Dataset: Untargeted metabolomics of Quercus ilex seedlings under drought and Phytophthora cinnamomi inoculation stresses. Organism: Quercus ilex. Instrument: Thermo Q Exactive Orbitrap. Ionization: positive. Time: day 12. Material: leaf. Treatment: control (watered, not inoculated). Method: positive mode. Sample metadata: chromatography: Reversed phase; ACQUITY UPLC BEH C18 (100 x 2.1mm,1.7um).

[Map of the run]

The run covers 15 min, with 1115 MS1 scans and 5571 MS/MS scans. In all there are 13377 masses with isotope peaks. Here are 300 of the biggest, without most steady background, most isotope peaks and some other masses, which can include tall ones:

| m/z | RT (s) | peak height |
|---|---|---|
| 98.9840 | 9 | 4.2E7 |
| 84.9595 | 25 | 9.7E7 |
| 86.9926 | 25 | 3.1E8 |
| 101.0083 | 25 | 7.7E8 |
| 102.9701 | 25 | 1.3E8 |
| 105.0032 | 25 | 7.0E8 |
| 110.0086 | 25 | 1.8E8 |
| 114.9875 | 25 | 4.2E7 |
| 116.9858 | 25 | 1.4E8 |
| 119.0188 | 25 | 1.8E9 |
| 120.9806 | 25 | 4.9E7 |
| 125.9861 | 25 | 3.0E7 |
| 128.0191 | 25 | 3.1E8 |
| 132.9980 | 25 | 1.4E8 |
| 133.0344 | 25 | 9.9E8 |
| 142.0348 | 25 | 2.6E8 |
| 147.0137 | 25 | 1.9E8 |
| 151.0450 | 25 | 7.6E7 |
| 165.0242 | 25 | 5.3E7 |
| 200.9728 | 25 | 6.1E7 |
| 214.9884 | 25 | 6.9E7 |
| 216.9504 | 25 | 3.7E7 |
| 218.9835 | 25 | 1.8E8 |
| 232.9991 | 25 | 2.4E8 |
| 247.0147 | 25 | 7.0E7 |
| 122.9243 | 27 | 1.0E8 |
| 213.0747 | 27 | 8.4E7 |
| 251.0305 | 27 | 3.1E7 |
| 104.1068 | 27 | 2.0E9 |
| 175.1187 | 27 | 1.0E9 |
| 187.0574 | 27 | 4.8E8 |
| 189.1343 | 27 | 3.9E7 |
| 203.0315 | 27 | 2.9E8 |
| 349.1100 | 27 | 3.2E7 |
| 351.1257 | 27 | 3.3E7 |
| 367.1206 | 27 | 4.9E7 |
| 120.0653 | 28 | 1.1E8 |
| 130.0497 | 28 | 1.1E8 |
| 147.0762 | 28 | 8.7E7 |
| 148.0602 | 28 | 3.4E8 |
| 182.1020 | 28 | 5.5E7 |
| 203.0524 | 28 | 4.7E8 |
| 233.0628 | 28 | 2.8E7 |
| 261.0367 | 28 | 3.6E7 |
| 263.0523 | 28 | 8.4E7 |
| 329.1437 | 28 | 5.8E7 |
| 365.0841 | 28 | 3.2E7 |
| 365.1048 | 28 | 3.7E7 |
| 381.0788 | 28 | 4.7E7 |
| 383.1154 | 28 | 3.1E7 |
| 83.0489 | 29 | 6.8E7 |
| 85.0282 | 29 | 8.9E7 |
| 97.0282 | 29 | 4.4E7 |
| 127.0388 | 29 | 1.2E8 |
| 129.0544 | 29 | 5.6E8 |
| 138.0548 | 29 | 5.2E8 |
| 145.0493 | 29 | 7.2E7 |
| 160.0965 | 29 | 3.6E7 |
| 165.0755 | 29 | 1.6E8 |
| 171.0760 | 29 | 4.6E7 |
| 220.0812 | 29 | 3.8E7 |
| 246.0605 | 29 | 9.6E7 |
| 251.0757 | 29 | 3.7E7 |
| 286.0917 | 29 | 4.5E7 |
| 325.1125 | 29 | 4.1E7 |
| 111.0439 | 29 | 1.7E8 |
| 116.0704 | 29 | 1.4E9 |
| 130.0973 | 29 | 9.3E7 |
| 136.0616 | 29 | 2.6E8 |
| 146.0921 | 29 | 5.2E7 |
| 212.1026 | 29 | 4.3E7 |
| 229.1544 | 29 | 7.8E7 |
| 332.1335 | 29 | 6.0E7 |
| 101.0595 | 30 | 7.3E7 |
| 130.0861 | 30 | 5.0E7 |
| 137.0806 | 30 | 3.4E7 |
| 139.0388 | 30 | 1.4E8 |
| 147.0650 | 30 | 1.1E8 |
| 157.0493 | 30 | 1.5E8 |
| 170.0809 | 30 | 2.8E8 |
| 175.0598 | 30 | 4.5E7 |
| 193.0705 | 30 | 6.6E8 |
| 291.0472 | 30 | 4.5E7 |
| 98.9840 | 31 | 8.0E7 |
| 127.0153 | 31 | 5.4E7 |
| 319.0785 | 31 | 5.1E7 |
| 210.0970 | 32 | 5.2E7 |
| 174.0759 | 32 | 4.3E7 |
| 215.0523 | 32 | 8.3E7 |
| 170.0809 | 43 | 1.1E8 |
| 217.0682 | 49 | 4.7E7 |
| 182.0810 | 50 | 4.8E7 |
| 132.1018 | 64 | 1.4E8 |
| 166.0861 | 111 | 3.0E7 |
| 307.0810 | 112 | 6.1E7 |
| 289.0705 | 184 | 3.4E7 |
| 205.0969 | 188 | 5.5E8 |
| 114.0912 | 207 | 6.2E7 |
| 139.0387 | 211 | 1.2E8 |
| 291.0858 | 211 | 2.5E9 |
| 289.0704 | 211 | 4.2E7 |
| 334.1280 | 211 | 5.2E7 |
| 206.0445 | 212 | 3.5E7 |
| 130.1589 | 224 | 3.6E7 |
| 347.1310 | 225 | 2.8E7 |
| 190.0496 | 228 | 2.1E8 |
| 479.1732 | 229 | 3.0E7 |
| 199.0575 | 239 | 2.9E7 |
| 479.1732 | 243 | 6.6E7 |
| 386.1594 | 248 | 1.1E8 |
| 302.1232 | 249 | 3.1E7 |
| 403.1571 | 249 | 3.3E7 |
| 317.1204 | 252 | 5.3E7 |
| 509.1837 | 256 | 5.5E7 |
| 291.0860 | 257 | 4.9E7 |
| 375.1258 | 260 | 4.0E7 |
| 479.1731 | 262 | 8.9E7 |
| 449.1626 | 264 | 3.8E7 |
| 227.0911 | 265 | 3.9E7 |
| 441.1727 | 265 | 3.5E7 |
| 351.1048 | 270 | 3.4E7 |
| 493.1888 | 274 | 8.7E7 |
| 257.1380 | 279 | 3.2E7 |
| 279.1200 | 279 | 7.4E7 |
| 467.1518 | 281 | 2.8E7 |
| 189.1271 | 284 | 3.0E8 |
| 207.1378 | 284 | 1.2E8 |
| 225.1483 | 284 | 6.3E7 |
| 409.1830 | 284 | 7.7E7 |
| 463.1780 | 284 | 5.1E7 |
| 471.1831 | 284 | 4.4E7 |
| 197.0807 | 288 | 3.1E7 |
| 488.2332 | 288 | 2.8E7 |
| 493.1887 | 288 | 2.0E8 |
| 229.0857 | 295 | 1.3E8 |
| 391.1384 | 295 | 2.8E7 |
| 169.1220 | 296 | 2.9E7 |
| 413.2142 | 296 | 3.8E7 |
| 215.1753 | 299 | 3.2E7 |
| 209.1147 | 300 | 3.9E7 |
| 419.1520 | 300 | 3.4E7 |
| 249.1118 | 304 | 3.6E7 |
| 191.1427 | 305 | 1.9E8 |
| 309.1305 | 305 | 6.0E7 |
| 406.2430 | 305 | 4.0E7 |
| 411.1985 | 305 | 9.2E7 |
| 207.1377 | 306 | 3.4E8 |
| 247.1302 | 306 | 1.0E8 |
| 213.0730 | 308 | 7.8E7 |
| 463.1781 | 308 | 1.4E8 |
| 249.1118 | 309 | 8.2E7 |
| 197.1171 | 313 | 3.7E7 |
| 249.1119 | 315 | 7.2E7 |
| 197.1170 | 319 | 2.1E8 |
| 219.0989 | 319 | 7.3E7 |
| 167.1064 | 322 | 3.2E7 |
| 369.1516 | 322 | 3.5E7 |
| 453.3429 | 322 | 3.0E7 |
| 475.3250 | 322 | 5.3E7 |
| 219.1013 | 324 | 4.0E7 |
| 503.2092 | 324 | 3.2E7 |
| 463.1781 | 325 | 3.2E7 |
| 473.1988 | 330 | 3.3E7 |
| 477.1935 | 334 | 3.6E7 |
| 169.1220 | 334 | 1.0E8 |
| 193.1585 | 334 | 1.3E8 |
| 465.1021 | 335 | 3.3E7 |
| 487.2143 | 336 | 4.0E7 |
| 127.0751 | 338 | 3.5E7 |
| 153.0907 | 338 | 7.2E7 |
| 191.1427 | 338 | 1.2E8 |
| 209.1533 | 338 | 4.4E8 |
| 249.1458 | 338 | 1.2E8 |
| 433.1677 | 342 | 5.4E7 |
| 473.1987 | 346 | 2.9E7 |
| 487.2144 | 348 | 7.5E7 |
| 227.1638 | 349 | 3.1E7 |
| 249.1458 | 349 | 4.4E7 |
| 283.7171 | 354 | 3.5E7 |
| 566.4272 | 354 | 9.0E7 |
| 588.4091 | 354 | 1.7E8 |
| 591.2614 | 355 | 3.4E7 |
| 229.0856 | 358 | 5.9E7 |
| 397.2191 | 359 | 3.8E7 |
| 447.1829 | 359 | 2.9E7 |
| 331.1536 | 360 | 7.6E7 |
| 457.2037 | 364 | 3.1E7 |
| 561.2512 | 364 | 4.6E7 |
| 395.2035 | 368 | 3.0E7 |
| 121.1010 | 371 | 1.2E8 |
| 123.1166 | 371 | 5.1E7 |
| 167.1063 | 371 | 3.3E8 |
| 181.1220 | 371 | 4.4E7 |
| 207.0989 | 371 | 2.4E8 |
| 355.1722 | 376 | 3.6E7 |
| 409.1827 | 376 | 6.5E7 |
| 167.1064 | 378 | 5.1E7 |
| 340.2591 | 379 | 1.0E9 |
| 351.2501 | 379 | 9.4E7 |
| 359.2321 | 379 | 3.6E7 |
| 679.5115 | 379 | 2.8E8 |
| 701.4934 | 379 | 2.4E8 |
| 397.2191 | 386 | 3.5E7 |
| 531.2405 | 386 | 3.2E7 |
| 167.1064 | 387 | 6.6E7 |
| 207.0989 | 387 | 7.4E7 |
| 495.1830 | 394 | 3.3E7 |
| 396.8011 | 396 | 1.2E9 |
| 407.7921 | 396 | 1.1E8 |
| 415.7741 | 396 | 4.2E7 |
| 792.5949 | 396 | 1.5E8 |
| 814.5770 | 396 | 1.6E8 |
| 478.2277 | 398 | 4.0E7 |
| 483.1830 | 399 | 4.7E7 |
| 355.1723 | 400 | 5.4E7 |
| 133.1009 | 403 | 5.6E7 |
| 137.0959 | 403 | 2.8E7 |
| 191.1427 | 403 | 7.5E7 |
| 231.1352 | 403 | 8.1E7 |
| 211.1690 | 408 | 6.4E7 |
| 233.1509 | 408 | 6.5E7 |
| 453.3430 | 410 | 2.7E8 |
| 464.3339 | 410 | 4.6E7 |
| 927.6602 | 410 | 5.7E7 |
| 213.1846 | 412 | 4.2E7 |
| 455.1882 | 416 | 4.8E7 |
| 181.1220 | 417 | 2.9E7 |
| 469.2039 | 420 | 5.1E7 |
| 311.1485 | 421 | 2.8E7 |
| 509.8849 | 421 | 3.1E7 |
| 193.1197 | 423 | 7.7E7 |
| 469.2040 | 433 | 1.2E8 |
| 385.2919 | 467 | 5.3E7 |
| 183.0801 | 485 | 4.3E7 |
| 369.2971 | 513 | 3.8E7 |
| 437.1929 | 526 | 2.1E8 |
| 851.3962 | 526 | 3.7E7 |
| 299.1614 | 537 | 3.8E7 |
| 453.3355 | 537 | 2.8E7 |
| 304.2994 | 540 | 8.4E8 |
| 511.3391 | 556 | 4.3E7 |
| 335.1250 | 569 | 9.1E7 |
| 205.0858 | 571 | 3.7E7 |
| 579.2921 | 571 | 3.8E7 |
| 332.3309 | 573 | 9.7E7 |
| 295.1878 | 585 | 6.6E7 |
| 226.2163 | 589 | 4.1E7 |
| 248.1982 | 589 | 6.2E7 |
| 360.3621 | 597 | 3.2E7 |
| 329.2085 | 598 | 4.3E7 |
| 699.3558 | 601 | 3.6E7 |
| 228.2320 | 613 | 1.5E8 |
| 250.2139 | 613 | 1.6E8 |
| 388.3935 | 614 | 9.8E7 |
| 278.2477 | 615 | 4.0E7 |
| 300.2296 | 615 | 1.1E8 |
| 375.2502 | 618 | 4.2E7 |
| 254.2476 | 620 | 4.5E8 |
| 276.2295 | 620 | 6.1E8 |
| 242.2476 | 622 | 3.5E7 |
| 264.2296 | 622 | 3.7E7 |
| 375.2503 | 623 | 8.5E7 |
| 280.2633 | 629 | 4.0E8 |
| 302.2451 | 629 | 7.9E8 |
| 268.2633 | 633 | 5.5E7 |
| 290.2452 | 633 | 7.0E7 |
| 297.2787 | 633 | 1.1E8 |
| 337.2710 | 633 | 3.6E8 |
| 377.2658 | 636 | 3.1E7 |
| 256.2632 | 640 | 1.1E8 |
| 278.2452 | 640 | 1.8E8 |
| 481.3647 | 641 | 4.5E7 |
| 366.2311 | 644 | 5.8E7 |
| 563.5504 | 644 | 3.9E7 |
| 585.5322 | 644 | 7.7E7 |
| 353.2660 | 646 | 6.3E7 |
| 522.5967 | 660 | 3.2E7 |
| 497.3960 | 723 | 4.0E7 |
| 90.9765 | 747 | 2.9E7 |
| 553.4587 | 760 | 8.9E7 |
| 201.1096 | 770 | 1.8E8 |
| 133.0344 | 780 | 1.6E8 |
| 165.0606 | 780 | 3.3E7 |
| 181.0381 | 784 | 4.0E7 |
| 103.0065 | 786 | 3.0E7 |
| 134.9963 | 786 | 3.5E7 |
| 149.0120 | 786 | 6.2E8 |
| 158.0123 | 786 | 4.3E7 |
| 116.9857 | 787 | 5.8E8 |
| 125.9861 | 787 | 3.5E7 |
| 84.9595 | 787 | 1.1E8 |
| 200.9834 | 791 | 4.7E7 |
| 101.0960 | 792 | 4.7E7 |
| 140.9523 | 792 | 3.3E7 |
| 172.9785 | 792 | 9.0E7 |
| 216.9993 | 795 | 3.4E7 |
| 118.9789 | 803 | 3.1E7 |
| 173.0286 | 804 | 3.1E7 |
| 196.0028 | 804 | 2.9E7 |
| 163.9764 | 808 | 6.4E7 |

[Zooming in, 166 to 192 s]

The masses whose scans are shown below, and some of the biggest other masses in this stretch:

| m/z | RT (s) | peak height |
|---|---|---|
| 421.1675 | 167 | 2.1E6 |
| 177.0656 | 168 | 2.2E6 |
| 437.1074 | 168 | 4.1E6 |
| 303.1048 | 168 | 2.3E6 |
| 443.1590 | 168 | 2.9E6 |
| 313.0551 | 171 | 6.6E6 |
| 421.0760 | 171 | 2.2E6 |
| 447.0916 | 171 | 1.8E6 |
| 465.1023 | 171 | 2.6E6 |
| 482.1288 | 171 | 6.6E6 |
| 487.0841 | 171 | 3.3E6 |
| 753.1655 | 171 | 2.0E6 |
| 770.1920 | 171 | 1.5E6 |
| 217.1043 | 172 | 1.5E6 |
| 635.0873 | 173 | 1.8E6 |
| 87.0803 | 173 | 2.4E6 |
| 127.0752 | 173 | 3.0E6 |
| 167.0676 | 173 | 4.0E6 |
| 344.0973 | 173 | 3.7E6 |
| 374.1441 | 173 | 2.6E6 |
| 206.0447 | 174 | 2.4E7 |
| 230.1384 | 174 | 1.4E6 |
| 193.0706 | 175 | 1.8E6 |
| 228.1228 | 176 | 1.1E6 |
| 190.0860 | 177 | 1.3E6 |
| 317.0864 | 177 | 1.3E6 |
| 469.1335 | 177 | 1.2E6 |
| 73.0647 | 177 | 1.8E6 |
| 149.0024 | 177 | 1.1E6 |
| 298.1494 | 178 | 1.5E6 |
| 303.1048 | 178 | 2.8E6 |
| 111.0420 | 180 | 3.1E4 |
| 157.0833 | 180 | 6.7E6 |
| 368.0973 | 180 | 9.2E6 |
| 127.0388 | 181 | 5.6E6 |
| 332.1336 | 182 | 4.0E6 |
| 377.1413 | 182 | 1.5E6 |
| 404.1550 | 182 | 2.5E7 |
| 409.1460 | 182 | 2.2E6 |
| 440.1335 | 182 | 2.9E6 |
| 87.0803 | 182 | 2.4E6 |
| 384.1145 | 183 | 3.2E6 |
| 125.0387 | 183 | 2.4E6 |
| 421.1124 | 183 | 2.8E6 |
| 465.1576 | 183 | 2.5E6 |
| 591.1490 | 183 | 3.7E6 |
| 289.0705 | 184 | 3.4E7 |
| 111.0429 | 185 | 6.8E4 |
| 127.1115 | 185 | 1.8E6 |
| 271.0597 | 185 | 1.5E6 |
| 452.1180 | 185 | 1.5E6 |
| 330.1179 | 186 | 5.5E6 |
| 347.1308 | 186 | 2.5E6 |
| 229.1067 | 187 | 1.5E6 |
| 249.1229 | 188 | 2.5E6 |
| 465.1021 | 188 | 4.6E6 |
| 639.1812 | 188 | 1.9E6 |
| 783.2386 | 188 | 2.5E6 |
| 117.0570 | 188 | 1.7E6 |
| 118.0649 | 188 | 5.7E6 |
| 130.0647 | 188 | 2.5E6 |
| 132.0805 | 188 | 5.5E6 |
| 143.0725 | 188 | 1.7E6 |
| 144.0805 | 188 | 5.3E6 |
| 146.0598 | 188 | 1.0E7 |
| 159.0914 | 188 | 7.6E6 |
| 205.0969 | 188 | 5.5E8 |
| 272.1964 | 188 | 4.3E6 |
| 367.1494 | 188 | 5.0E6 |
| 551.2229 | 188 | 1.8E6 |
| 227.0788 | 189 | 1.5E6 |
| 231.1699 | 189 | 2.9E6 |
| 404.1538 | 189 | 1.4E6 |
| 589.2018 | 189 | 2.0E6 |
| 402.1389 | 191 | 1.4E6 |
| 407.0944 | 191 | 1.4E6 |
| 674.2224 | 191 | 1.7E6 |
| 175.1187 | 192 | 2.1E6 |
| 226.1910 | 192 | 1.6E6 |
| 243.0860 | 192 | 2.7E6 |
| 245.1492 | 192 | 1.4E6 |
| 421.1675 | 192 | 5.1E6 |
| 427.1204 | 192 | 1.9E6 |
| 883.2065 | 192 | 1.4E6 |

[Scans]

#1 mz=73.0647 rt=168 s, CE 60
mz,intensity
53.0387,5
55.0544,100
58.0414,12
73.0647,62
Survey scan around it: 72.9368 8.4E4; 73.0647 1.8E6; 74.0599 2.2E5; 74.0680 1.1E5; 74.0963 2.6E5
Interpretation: C4H9O+; most likely C4H8O as [M+H]+. No structure assigned. Estimated probability 0.95. Likely class: Organooxygen compounds.
Assigned peaks:
  55.0544 C4H7+
  73.0647 C4H9O+ precursor
Structure candidates for C4H8O [M+H]+, most likely first:
  0.30 Butanone, CCC(C)=O
  0.11 2-methylpropanal, CC(C)C=O
  0.59 none of these

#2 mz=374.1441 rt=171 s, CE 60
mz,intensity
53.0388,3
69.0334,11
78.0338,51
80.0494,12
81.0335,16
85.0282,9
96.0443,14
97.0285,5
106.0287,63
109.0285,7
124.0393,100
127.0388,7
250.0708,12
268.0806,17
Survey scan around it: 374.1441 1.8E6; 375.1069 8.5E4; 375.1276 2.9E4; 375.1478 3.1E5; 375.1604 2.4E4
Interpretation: Composition C16H24NO9+; not identified further. Estimated probability 0.99.
Assigned peaks:
  69.0334 C4H5O+
  78.0338 C5H4N+
  80.0494 C5H6N+
  81.0335 C5H5O+
  85.0282 C4H5O2+
  96.0443 C5H6NO+
  97.0285 C5H5O2+
  106.0287 C6H4NO+
  109.0285 C6H5O2+
  124.0393 C6H6NO2+
  127.0388 C6H7O3+
  268.0806 C12H14NO6+

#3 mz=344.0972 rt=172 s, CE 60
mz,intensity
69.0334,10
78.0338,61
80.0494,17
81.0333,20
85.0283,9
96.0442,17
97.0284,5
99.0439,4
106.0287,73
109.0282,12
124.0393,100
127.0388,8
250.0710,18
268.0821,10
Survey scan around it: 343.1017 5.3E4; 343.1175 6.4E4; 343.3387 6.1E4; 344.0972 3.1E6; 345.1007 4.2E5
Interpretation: Composition C14H18NO9+; not identified further. Estimated probability 0.99.
Assigned peaks:
  69.0334 C4H5O+
  78.0338 C5H4N+
  80.0494 C5H6N+
  81.0333 C5H5O+
  85.0283 C4H5O2+
  96.0442 C5H6NO+
  97.0284 C5H5O2+
  99.0439 C5H7O2+
  106.0287 C6H4NO+
  109.0282 C6H5O2+
  124.0393 C6H6NO2+
  127.0388 C6H7O3+
  250.0710 C12H12NO5+
  268.0821 C12H14NO6+

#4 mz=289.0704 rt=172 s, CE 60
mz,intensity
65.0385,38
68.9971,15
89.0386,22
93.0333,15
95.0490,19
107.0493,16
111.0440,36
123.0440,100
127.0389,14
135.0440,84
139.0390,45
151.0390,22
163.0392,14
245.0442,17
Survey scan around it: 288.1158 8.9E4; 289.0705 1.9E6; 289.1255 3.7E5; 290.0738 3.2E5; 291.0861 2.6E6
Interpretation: C15H13O6+; most likely C15H12O6 as [M+H]+. No structure assigned. Estimated probability 0.99.
Assigned peaks:
  65.0385 C5H5+
  68.9971 C3HO2+
  89.0386 C7H5+
  93.0333 C6H5O+
  95.0490 C6H7O+
  107.0493 C7H7O+
  111.0440 C6H7O2+
  123.0440 C7H7O2+
  127.0389 C6H7O3+
  135.0440 C8H7O2+
  139.0390 C7H7O3+
  151.0390 C8H7O3+
  163.0392 C9H7O3+
  245.0442 C13H9O5+
Structure candidates for C15H12O6 [M+H]+, most likely first:
  0.11 2-(3,4-dihydroxyphenyl)-2H-chromene-3,5,7-triol, OC1=Cc2c(O)cc(O)cc2OC1c1ccc(O)c(O)c1
  0.03 O=C1Oc2cc(O)cc(O)c2CC1c1ccc(O)cc1O
  0.03 2-(2,6-dihydroxyphenyl)-5,7-dihydroxy-4H-chromen-3-one, O=C1Cc2c(O)cc(O)cc2OC1c1c(O)cccc1O
  0.83 none of these

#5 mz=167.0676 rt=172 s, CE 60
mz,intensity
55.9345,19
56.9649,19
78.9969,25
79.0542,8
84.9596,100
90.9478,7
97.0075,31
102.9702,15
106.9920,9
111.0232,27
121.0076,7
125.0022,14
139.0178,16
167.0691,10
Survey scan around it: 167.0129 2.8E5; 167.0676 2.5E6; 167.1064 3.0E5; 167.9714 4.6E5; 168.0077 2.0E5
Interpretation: Composition C7H12NaO3+; not identified further. Another ion of the same compound would help confirm this. Much of the strong signal is not assigned to this ion.

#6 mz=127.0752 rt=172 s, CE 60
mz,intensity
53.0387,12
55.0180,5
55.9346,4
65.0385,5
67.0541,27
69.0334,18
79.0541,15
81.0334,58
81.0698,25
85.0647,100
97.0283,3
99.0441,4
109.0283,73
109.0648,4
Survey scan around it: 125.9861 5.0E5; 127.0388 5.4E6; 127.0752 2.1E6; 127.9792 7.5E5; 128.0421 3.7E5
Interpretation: Composition C7H11O2+; not identified further. Estimated probability 1.00.
Assigned peaks:
  53.0387 C4H5+
  55.0180 C3H3O+
  65.0385 C5H5+
  67.0541 C5H7+
  69.0334 C4H5O+
  79.0541 C6H7+
  81.0334 C5H5O+
  81.0698 C6H9+
  85.0647 C5H9O+

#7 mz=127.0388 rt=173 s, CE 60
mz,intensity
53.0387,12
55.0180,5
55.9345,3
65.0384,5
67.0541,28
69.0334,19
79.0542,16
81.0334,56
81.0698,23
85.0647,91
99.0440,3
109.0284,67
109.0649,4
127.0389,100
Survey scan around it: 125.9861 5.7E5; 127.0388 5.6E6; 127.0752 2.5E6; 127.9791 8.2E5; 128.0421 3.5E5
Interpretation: Composition C6H7O3+; not identified further. Estimated probability 1.00.
Assigned peaks:
  53.0387 C4H5+
  55.0180 C3H3O+
  65.0384 C5H5+
  69.0334 C4H5O+
  81.0334 C5H5O+
  109.0284 C6H5O2+
  127.0389 C6H7O3+ precursor

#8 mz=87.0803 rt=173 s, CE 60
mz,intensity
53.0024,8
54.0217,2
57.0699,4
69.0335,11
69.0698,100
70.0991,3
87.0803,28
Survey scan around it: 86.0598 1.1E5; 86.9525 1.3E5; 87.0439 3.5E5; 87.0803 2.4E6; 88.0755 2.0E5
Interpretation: C5H11O+; most likely C5H10O as [M+H]+. No structure assigned. Estimated probability 0.99.
Assigned peaks:
  69.0698 C5H9+
  87.0803 C5H11O+ precursor
Structure candidates for C5H10O [M+H]+, most likely first:
  0.25 Cyclopentanol, OC1CCCC1
  0.05 2-Methyltetrahydrofuran, CC1CCCO1
  0.04 Isoprenol, C=C(C)CCO
  0.03 Tetrahydropyran, C1CCOCC1
  0.63 none of these

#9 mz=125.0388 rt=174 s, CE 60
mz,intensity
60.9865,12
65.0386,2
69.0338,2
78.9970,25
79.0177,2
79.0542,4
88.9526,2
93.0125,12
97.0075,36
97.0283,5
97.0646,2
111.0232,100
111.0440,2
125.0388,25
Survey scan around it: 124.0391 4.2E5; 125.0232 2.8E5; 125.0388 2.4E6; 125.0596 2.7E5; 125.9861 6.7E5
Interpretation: Likely aluminium adduct ion: AlC2H10O4+. Estimated probability 0.86.

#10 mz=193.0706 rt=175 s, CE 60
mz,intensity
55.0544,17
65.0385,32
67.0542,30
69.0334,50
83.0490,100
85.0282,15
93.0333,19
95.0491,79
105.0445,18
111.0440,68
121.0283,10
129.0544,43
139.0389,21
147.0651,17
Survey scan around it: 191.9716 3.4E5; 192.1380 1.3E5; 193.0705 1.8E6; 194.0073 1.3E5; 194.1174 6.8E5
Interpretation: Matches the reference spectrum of Quinic acid. Formula C7H12O6, ion [M+H]+, structure C1(O)CC(O)(C(=O)O)CC(O)C1O. Isomers are not excluded. (Organic oxygen compounds / Organooxygen compounds).
Assigned peaks:
  55.0544 C4H7+
  65.0385 C5H5+
  67.0542 C5H7+
  69.0334 C4H5O+
  83.0490 C5H7O+
  85.0282 C4H5O2+
  93.0333 C6H5O+
  95.0491 C6H7O+
  111.0440 C6H7O2+
  121.0283 C7H5O2+
  129.0544 C6H9O3+
  139.0389 C7H7O3+
  147.0651 C6H11O4+

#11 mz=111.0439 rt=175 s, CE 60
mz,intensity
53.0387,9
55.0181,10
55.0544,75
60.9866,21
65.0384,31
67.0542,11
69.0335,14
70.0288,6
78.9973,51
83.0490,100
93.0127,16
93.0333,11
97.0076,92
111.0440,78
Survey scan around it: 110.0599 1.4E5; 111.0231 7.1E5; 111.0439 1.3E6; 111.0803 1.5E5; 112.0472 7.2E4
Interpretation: Composition C6H7O2+; not identified further. Possibly formed in the source. Estimated probability 1.00.
Assigned peaks:
  53.0387 C4H5+
  55.0181 C3H3O+
  55.0544 C4H7+
  65.0384 C5H5+
  67.0542 C5H7+
  69.0335 C4H5O+
  83.0490 C5H7O+
  93.0333 C6H5O+
  111.0440 C6H7O2+ precursor

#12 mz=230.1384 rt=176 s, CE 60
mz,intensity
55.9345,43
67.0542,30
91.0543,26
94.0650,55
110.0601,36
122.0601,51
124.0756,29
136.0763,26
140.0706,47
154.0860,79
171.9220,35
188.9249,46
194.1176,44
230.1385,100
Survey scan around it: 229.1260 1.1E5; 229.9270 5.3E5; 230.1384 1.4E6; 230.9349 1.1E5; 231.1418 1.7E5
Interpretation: Composition C11H20NO4+; not identified further. Estimated probability 0.99.
Assigned peaks:
  67.0542 C5H7+
  91.0543 C7H7+
  94.0650 C6H8N+
  110.0601 C6H8NO+
  122.0601 C7H8NO+
  124.0756 C7H10NO+
  136.0763 C8H10NO+
  140.0706 C7H10NO2+
  154.0860 C8H12NO2+
  194.1176 C11H16NO2+
  230.1385 C11H20NO4+ precursor

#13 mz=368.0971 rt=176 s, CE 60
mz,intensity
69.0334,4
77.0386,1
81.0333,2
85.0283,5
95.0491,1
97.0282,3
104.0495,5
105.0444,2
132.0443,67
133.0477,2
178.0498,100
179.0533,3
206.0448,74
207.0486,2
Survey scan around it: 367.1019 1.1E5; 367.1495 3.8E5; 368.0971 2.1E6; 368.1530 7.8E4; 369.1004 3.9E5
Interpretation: Composition C16H18NO9+; not identified further. Estimated probability 1.00.
Assigned peaks:
  85.0283 C4H5O2+
  104.0495 C7H6N+
  132.0443 C8H6NO+
  178.0498 C9H8NO3+
  206.0448 C10H8NO4+

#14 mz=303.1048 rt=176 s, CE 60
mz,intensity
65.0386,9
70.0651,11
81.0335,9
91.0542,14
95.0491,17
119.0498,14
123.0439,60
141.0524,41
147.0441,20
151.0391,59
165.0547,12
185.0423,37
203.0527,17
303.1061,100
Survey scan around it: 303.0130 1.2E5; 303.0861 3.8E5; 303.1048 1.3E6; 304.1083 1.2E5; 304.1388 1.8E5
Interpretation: Losses from the precursor: C6H10O5 to 141.0524. Small ions: 123.0439 C7H7O2+, 95.0491 C6H7O+, 91.0542 C7H7+, 81.0335 C5H5O+, 70.0651 C4H8N+, 65.0386 C5H5+. Possible markers: 91.0542 (benzyl or tropylium), 70.0651 (proline immonium). Formula: undetermined. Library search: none.

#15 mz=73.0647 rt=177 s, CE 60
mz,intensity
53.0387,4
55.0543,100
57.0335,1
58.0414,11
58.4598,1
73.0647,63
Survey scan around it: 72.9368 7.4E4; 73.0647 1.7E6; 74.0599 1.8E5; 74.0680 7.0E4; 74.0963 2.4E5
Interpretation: C4H9O+; most likely C4H8O as [M+H]+. No structure assigned. Estimated probability 0.95. Likely class: Organooxygen compounds.
Assigned peaks:
  55.0543 C4H7+
  73.0647 C4H9O+ precursor
Structure candidates for C4H8O [M+H]+, most likely first:
  0.30 Butanone, CCC(C)=O
  0.11 2-methylpropanal, CC(C)C=O
  0.59 none of these

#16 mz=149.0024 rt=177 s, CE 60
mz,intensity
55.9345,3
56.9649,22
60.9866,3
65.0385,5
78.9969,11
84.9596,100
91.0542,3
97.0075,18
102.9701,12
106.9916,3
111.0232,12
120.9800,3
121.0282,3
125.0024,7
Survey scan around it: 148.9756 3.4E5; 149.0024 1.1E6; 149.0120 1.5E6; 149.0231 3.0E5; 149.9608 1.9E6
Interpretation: Likely calcium adduct ion: CaC5H5N2O+. Estimated probability 0.70. The spectrum may be mixed.

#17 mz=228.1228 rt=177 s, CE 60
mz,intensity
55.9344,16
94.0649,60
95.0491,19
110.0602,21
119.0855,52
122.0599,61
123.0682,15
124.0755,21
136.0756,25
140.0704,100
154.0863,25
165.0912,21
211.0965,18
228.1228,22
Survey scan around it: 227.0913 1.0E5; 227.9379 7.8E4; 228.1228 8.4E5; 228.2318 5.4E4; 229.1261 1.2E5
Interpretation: Composition C11H18NO4+; not identified further. Estimated probability 0.96.
Assigned peaks:
  94.0649 C6H8N+
  95.0491 C6H7O+
  110.0602 C6H8NO+
  119.0855 C9H11+
  122.0599 C7H8NO+
  123.0682 C7H9NO+•
  124.0755 C7H10NO+
  136.0756 C8H10NO+
  140.0704 C7H10NO2+
  154.0863 C8H12NO2+
  165.0912 C10H13O2+
  211.0965 C11H15O4+
  228.1228 C11H18NO4+ precursor

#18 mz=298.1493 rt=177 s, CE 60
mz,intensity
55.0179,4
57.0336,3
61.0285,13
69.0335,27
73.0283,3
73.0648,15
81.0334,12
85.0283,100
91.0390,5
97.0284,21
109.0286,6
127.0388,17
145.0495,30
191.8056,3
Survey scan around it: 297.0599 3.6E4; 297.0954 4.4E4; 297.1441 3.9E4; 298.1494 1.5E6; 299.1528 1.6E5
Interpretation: Composition C11H24NO8+; not identified further. Estimated probability 1.00. Likely class: Fatty Acyls.
Assigned peaks:
  55.0179 C3H3O+
  61.0285 C2H5O2+
  69.0335 C4H5O+
  73.0648 C4H9O+
  81.0334 C5H5O+
  85.0283 C4H5O2+
  91.0390 C3H7O3+
  97.0284 C5H5O2+
  109.0286 C6H5O2+
  127.0388 C6H7O3+
  145.0495 C6H9O4+

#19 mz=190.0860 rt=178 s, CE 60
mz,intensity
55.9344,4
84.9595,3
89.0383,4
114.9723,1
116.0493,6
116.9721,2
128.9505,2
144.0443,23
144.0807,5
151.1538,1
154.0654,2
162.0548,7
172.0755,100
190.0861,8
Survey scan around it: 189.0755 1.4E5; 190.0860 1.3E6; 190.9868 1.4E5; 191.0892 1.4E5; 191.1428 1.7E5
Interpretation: C11H12NO2+; most likely C11H11NO2 as [M+H]+. No structure assigned. Estimated probability 0.99.
Assigned peaks:
  89.0383 C7H5+
  116.0493 C8H6N+
  144.0443 C9H6NO+
  144.0807 C10H10N+
  162.0548 C9H8NO2+
  172.0755 C11H10NO+
  190.0861 C11H12NO2+ precursor

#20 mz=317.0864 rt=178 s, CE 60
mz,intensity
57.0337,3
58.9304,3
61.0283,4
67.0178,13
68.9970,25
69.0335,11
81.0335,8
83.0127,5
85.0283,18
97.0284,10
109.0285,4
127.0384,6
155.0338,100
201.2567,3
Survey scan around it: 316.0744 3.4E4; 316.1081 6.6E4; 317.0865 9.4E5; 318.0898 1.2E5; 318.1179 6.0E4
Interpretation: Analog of 2-methyl-3-[(2S,3R,4S,5S,6R)-3,4,5-trihydroxy-6-(hydroxymethyl)oxan-2-yl]oxypyran-4-one (Cc1occc(=O)c1OC1OC(CO)C(O)C(O)C1O); mass difference +27.9949, +CO. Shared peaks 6, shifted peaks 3. So [M+H]+ of C13H16O9. The link is tentative.
Assigned peaks:
  57.0337 C3H5O+
  61.0283 C2H5O2+
  69.0335 C4H5O+
  81.0335 C5H5O+
  83.0127 C4H3O2+
  85.0283 C4H5O2+
  97.0284 C5H5O2+
  109.0285 C6H5O2+
  127.0384 C6H7O3+
  155.0338 C7H7O4+

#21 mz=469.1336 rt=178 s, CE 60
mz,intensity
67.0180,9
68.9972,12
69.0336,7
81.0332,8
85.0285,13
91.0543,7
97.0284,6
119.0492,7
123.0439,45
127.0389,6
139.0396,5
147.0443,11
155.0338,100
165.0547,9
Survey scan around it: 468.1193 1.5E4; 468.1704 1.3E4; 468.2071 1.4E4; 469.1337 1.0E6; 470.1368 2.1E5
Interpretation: C21H25O12+; most likely C21H24O12 as [M+H]+. No structure assigned. Estimated probability 0.97. Likely class: Flavonoids.
Assigned peaks:
  67.0180 C4H3O+
  68.9972 C3HO2+
  69.0336 C4H5O+
  81.0332 C5H5O+
  85.0285 C4H5O2+
  91.0543 C7H7+
  97.0284 C5H5O2+
  119.0492 C8H7O+
  123.0439 C7H7O2+
  127.0389 C6H7O3+
  139.0396 C7H7O3+
  147.0443 C9H7O2+
  155.0338 C7H7O4+
  165.0547 C9H9O3+
Structure candidates for C21H24O12 [M+H]+, most likely first:
  0.13 OCC1OC(Oc2c(O)cc(O)c3c2OC(c2ccc(O)c(O)c2)C(O)C3)C(O)C(O)C1O
  0.87 none of these

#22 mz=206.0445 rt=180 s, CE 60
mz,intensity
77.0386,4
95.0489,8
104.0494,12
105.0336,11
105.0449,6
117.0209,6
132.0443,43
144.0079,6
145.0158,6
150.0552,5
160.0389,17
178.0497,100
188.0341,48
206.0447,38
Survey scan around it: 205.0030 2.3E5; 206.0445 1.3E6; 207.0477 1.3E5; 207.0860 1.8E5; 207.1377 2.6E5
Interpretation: Composition C10H8NO4+; not identified further. Estimated probability 1.00.
Assigned peaks:
  77.0386 C6H5+
  104.0494 C7H6N+
  105.0336 C7H5O+
  132.0443 C8H6NO+
  150.0552 C8H8NO2+
  160.0389 C9H6NO2+
  178.0497 C9H8NO3+
  188.0341 C10H6NO3+
  206.0447 C10H8NO4+ precursor

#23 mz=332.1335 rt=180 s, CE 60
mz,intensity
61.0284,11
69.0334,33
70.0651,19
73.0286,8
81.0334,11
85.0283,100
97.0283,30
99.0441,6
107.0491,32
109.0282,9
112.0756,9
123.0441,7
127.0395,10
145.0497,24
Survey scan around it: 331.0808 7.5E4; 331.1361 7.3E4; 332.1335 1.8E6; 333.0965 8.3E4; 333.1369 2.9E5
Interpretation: Composition C14H22NO8+; not identified further. Estimated probability 1.00.
Assigned peaks:
  61.0284 C2H5O2+
  69.0334 C4H5O+
  73.0286 C3H5O2+
  81.0334 C5H5O+
  85.0283 C4H5O2+
  97.0283 C5H5O2+
  99.0441 C5H7O2+
  107.0491 C7H7O+
  109.0282 C6H5O2+
  123.0441 C7H7O2+
  127.0395 C6H7O3+
  145.0497 C6H9O4+

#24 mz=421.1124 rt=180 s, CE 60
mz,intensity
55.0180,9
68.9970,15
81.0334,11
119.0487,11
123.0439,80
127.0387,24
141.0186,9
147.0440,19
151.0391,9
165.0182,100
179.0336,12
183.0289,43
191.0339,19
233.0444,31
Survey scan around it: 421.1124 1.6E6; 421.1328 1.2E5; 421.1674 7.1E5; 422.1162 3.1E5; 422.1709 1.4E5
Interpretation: C20H21O10+; most likely C20H20O10 as [M+H]+. No structure assigned. Estimated probability 0.78.
Assigned peaks:
  55.0180 C3H3O+
  68.9970 C3HO2+
  81.0334 C5H5O+
  119.0487 C8H7O+
  123.0439 C7H7O2+
  127.0387 C6H7O3+
  141.0186 C6H5O4+
  147.0440 C9H7O2+
  151.0391 C8H7O3+
  165.0182 C8H5O4+
  179.0336 C9H7O4+
  183.0289 C8H7O5+
  191.0339 C10H7O4+
  233.0444 C12H9O5+

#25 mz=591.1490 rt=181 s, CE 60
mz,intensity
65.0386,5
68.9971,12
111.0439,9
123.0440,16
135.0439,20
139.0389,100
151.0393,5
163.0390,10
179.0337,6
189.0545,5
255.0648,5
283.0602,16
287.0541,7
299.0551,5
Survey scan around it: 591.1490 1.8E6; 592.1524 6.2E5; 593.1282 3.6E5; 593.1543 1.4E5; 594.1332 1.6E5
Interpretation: Composition C31H27O12+; not identified further. Estimated probability 0.93.
Assigned peaks:
  65.0386 C5H5+
  68.9971 C3HO2+
  111.0439 C6H7O2+
  123.0440 C7H7O2+
  135.0439 C8H7O2+
  139.0389 C7H7O3+
  151.0393 C8H7O3+
  163.0390 C9H7O3+
  179.0337 C9H7O4+
  189.0545 C11H9O3+
  255.0648 C15H11O4+
  283.0602 C16H11O5+
  287.0541 C15H11O6+
  299.0551 C16H11O6+

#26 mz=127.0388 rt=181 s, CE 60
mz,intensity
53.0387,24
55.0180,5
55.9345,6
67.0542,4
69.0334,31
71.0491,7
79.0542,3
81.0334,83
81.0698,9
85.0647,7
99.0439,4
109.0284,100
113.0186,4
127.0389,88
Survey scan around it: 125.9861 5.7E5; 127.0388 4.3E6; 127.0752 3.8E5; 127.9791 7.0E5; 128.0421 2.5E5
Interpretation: Composition C6H7O3+; not identified further. Estimated probability 1.00. Likely class: Organooxygen compounds.
Assigned peaks:
  53.0387 C4H5+
  55.0180 C3H3O+
  69.0334 C4H5O+
  71.0491 C4H7O+
  81.0334 C5H5O+
  99.0439 C5H7O2+
  109.0284 C6H5O2+
  127.0389 C6H7O3+ precursor

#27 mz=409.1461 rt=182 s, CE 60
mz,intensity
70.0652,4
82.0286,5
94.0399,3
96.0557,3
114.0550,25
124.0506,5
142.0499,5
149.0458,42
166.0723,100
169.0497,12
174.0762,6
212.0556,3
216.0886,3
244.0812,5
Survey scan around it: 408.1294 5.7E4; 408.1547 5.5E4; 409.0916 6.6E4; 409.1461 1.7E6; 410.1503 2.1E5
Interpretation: Formula candidates: C16H21N6O7+ 0.59. Top candidate: [M+H]+ of C16H20N6O7. Assuming C16H21N6O7+: peaks explained: 244.0812 C10H14NO6+, 174.0762 C7H12NO4+, 169.0497 C8H9O4+, 166.0723 C6H8N5O+, 149.0458 C6H5N4O+, 142.0499 C6H8NO3+, 124.0506 C5H6N3O+, 114.0550 C5H8NO2+, 82.0286 C4H4NO+, 70.0652 C4H8N+. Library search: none.

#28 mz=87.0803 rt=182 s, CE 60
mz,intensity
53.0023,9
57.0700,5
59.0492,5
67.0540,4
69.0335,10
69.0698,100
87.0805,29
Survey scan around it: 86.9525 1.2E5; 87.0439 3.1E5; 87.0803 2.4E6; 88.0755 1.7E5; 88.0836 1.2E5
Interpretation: C5H11O+; most likely C5H10O as [M+H]+. No structure assigned. Estimated probability 0.99.
Assigned peaks:
  57.0700 C4H9+
  59.0492 C3H7O+
  69.0698 C5H9+
  87.0805 C5H11O+ precursor
Structure candidates for C5H10O [M+H]+, most likely first:
  0.25 Cyclopentanol, OC1CCCC1
  0.05 2-Methyltetrahydrofuran, CC1CCCO1
  0.04 Isoprenol, C=C(C)CCO
  0.03 Tetrahydropyran, C1CCOCC1
  0.63 none of these

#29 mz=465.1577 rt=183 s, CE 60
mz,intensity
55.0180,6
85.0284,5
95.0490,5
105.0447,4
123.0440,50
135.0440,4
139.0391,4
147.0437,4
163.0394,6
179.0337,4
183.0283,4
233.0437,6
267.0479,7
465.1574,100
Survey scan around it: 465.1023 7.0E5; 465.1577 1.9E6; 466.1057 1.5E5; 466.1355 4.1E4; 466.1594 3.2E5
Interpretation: Small ions: 139.0391 C7H7O3+, 123.0440 C7H7O2+, 105.0447 C6H5N2+, 95.0490 C6H7O+, 85.0284 C4H5O2+, 55.0180 C3H3O+. Formula: undetermined. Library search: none.

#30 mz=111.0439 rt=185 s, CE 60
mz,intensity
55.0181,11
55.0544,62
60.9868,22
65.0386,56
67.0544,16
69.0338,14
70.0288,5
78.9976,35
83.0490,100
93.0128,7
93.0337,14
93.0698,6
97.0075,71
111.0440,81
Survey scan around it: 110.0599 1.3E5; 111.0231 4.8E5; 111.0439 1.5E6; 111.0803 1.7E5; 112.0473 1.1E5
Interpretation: Composition C6H7O2+; not identified further. Possibly formed in the source. Estimated probability 1.00.
Assigned peaks:
  55.0181 C3H3O+
  55.0544 C4H7+
  65.0386 C5H5+
  67.0544 C5H7+
  69.0338 C4H5O+
  83.0490 C5H7O+
  93.0337 C6H5O+
  111.0440 C6H7O2+ precursor

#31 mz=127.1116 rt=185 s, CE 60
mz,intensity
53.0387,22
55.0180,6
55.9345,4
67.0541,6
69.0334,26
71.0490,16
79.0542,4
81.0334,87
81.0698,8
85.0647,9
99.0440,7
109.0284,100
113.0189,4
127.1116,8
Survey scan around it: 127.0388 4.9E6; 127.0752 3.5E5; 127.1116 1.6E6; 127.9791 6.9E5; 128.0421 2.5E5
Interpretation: C8H15O+; most likely C8H14O as [M+H]+. No structure assigned. Much of the strong signal is not assigned to this ion. The spectrum may be mixed.

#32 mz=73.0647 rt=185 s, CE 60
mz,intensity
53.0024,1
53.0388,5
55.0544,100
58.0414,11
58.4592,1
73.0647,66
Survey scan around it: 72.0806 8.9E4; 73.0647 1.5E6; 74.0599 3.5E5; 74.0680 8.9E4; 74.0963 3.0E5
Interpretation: C4H9O+; most likely C4H8O as [M+H]+. No structure assigned. Estimated probability 0.95. Likely class: Organooxygen compounds.
Assigned peaks:
  55.0544 C4H7+
  73.0647 C4H9O+ precursor
Structure candidates for C4H8O [M+H]+, most likely first:
  0.30 Butanone, CCC(C)=O
  0.11 2-methylpropanal, CC(C)C=O
  0.59 none of these

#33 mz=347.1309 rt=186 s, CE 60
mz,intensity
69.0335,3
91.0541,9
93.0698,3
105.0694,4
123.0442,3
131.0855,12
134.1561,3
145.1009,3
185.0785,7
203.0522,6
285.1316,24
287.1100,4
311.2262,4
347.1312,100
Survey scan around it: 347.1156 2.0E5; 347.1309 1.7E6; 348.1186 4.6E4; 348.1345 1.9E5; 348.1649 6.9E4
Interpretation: C13H24NaO9+; most likely C13H24O9 as [M+Na]+. No structure assigned. This scan alone may not settle the call. Estimated probability 0.92.
Assigned peaks:
  69.0335 C4H5O+
  91.0541 C7H7+
  93.0698 C7H9+
  105.0694 C8H9+
  123.0442 C7H7O2+
  131.0855 C10H11+
  145.1009 C11H13+
  185.0785 C7H14NaO4+
  203.0522 C6H12NaO6+
  285.1316 C12H22NaO6+
  287.1100 C11H20NaO7+
  347.1312 C13H24NaO9+ precursor

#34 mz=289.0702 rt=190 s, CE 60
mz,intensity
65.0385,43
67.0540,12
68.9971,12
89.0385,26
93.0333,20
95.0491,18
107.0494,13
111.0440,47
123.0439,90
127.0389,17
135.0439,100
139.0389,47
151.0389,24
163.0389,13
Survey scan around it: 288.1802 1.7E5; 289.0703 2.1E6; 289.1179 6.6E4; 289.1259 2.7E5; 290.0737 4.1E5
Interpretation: C15H13O6+; most likely C15H12O6 as [M+H]+. No structure assigned. Estimated probability 0.99.
Assigned peaks:
  65.0385 C5H5+
  67.0540 C5H7+
  68.9971 C3HO2+
  89.0385 C7H5+
  93.0333 C6H5O+
  95.0491 C6H7O+
  107.0494 C7H7O+
  111.0440 C6H7O2+
  123.0439 C7H7O2+
  127.0389 C6H7O3+
  135.0439 C8H7O2+
  139.0389 C7H7O3+
  151.0389 C8H7O3+
  163.0389 C9H7O3+
Structure candidates for C15H12O6 [M+H]+, most likely first:
  0.11 2-(3,4-dihydroxyphenyl)-2H-chromene-3,5,7-triol, OC1=Cc2c(O)cc(O)cc2OC1c1ccc(O)c(O)c1
  0.03 O=C1Oc2cc(O)cc(O)c2CC1c1ccc(O)cc1O
  0.03 2-(2,6-dihydroxyphenyl)-5,7-dihydroxy-4H-chromen-3-one, O=C1Cc2c(O)cc(O)cc2OC1c1c(O)cccc1O
  0.83 none of these

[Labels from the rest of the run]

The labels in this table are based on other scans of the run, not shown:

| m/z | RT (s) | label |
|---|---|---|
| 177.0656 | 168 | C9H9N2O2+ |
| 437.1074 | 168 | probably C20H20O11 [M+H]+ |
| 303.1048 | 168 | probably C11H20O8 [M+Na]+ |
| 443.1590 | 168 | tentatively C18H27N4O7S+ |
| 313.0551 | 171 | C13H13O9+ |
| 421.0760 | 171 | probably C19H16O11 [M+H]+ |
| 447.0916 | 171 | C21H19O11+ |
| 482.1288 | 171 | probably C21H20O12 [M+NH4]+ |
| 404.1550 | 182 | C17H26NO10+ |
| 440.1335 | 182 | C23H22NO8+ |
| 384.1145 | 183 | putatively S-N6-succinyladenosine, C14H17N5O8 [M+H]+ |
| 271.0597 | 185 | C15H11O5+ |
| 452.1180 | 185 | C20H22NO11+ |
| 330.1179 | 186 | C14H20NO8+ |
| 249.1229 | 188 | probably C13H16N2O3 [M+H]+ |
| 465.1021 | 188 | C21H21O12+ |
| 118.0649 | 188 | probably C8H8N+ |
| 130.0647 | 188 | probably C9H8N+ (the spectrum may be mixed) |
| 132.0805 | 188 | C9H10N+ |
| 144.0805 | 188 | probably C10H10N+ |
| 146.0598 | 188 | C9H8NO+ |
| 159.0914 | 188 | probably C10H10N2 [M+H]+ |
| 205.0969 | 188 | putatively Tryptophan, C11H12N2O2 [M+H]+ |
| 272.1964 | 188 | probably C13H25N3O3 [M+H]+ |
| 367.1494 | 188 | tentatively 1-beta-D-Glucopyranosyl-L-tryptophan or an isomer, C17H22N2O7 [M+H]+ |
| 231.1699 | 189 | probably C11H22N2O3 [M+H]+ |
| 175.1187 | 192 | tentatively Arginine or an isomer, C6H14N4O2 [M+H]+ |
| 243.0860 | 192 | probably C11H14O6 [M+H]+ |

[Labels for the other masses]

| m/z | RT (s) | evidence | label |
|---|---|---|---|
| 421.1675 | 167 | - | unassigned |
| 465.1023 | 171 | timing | probably [M+H]+ of the molecule that gives 482.1288 (C21H20O12) |
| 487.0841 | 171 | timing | probably [M+Na]+ of the molecule that gives 482.1288 (C21H20O12) |
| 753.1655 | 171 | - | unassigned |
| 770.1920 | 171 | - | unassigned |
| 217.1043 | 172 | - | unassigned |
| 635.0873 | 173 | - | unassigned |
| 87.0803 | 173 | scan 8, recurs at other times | probably C5H10O [M+H]+ (perhaps background, or a peak's tail) |
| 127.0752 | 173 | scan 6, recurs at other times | C7H11O2+ (perhaps background, or a peak's tail) |
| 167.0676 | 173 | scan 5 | probably C7H12NaO3+ (the spectrum may be mixed) |
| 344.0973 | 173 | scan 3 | C14H18NO9+ |
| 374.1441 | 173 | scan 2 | C16H24NO9+ |
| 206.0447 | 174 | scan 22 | C10H8NO4+ |
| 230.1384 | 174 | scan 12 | C11H20NO4+ |
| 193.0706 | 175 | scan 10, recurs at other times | putatively Quinic acid, C7H12O6 [M+H]+ (perhaps background, or a peak's tail) |
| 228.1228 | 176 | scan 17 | C11H18NO4+ |
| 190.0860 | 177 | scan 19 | probably C11H11NO2 [M+H]+ |
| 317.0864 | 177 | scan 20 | probably C13H16O9 [M+H]+ |
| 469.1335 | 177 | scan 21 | probably C21H24O12 [M+H]+ |
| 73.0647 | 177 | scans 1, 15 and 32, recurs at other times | probably C4H8O [M+H]+ (perhaps background, or a peak's tail) |
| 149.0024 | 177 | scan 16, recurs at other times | probably a calcium adduct ion (perhaps background, or a peak's tail) |
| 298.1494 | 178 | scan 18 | C11H24NO8+ |
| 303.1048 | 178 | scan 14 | unassigned |
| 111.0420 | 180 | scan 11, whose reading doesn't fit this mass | unassigned |
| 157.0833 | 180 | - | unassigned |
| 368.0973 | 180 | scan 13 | C16H18NO9+ |
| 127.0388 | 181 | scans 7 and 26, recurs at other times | C6H7O3+ (perhaps background, or a peak's tail) |
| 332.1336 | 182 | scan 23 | C14H22NO8+ |
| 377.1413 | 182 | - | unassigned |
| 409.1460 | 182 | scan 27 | unassigned |
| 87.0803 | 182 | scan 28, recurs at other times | probably C5H10O [M+H]+ (perhaps background, or a peak's tail) |
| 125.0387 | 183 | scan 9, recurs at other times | probably an aluminium adduct ion (perhaps background, or a peak's tail) |
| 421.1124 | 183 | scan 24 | probably C20H20O10 [M+H]+ |
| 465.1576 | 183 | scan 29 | unassigned |
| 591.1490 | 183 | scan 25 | C31H27O12+ |
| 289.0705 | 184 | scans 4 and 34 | probably C15H12O6 [M+H]+ |
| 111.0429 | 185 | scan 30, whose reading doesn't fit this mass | unassigned |
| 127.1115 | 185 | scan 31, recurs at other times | probably C8H14O [M+H]+ (the spectrum may be mixed) (perhaps background, or a peak's tail) |
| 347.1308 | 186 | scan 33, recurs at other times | probably C13H24O9 [M+Na]+ (perhaps background, or a peak's tail) |
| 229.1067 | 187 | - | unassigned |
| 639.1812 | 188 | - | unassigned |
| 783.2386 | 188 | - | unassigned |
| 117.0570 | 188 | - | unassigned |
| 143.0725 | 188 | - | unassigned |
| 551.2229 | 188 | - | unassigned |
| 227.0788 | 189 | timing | probably [M+Na]+ of the molecule that gives 205.0969 (putatively Tryptophan) |
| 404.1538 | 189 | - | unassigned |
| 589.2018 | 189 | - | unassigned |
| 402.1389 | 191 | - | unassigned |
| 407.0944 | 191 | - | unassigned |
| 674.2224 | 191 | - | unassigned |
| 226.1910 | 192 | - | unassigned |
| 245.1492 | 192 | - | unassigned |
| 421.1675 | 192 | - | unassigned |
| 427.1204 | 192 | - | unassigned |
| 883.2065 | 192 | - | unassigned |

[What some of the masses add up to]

- At 171 s, 3 masses probably come from one molecule, C21H20O12: 482.1288 [M+NH4]+, 465.1023 [M+H]+ and 487.0841 [M+Na]+.
- At 188 s, 2 masses probably come from one molecule, putatively Tryptophan (C11H12N2O2): 205.0969 [M+H]+ and 227.0788 [M+Na]+.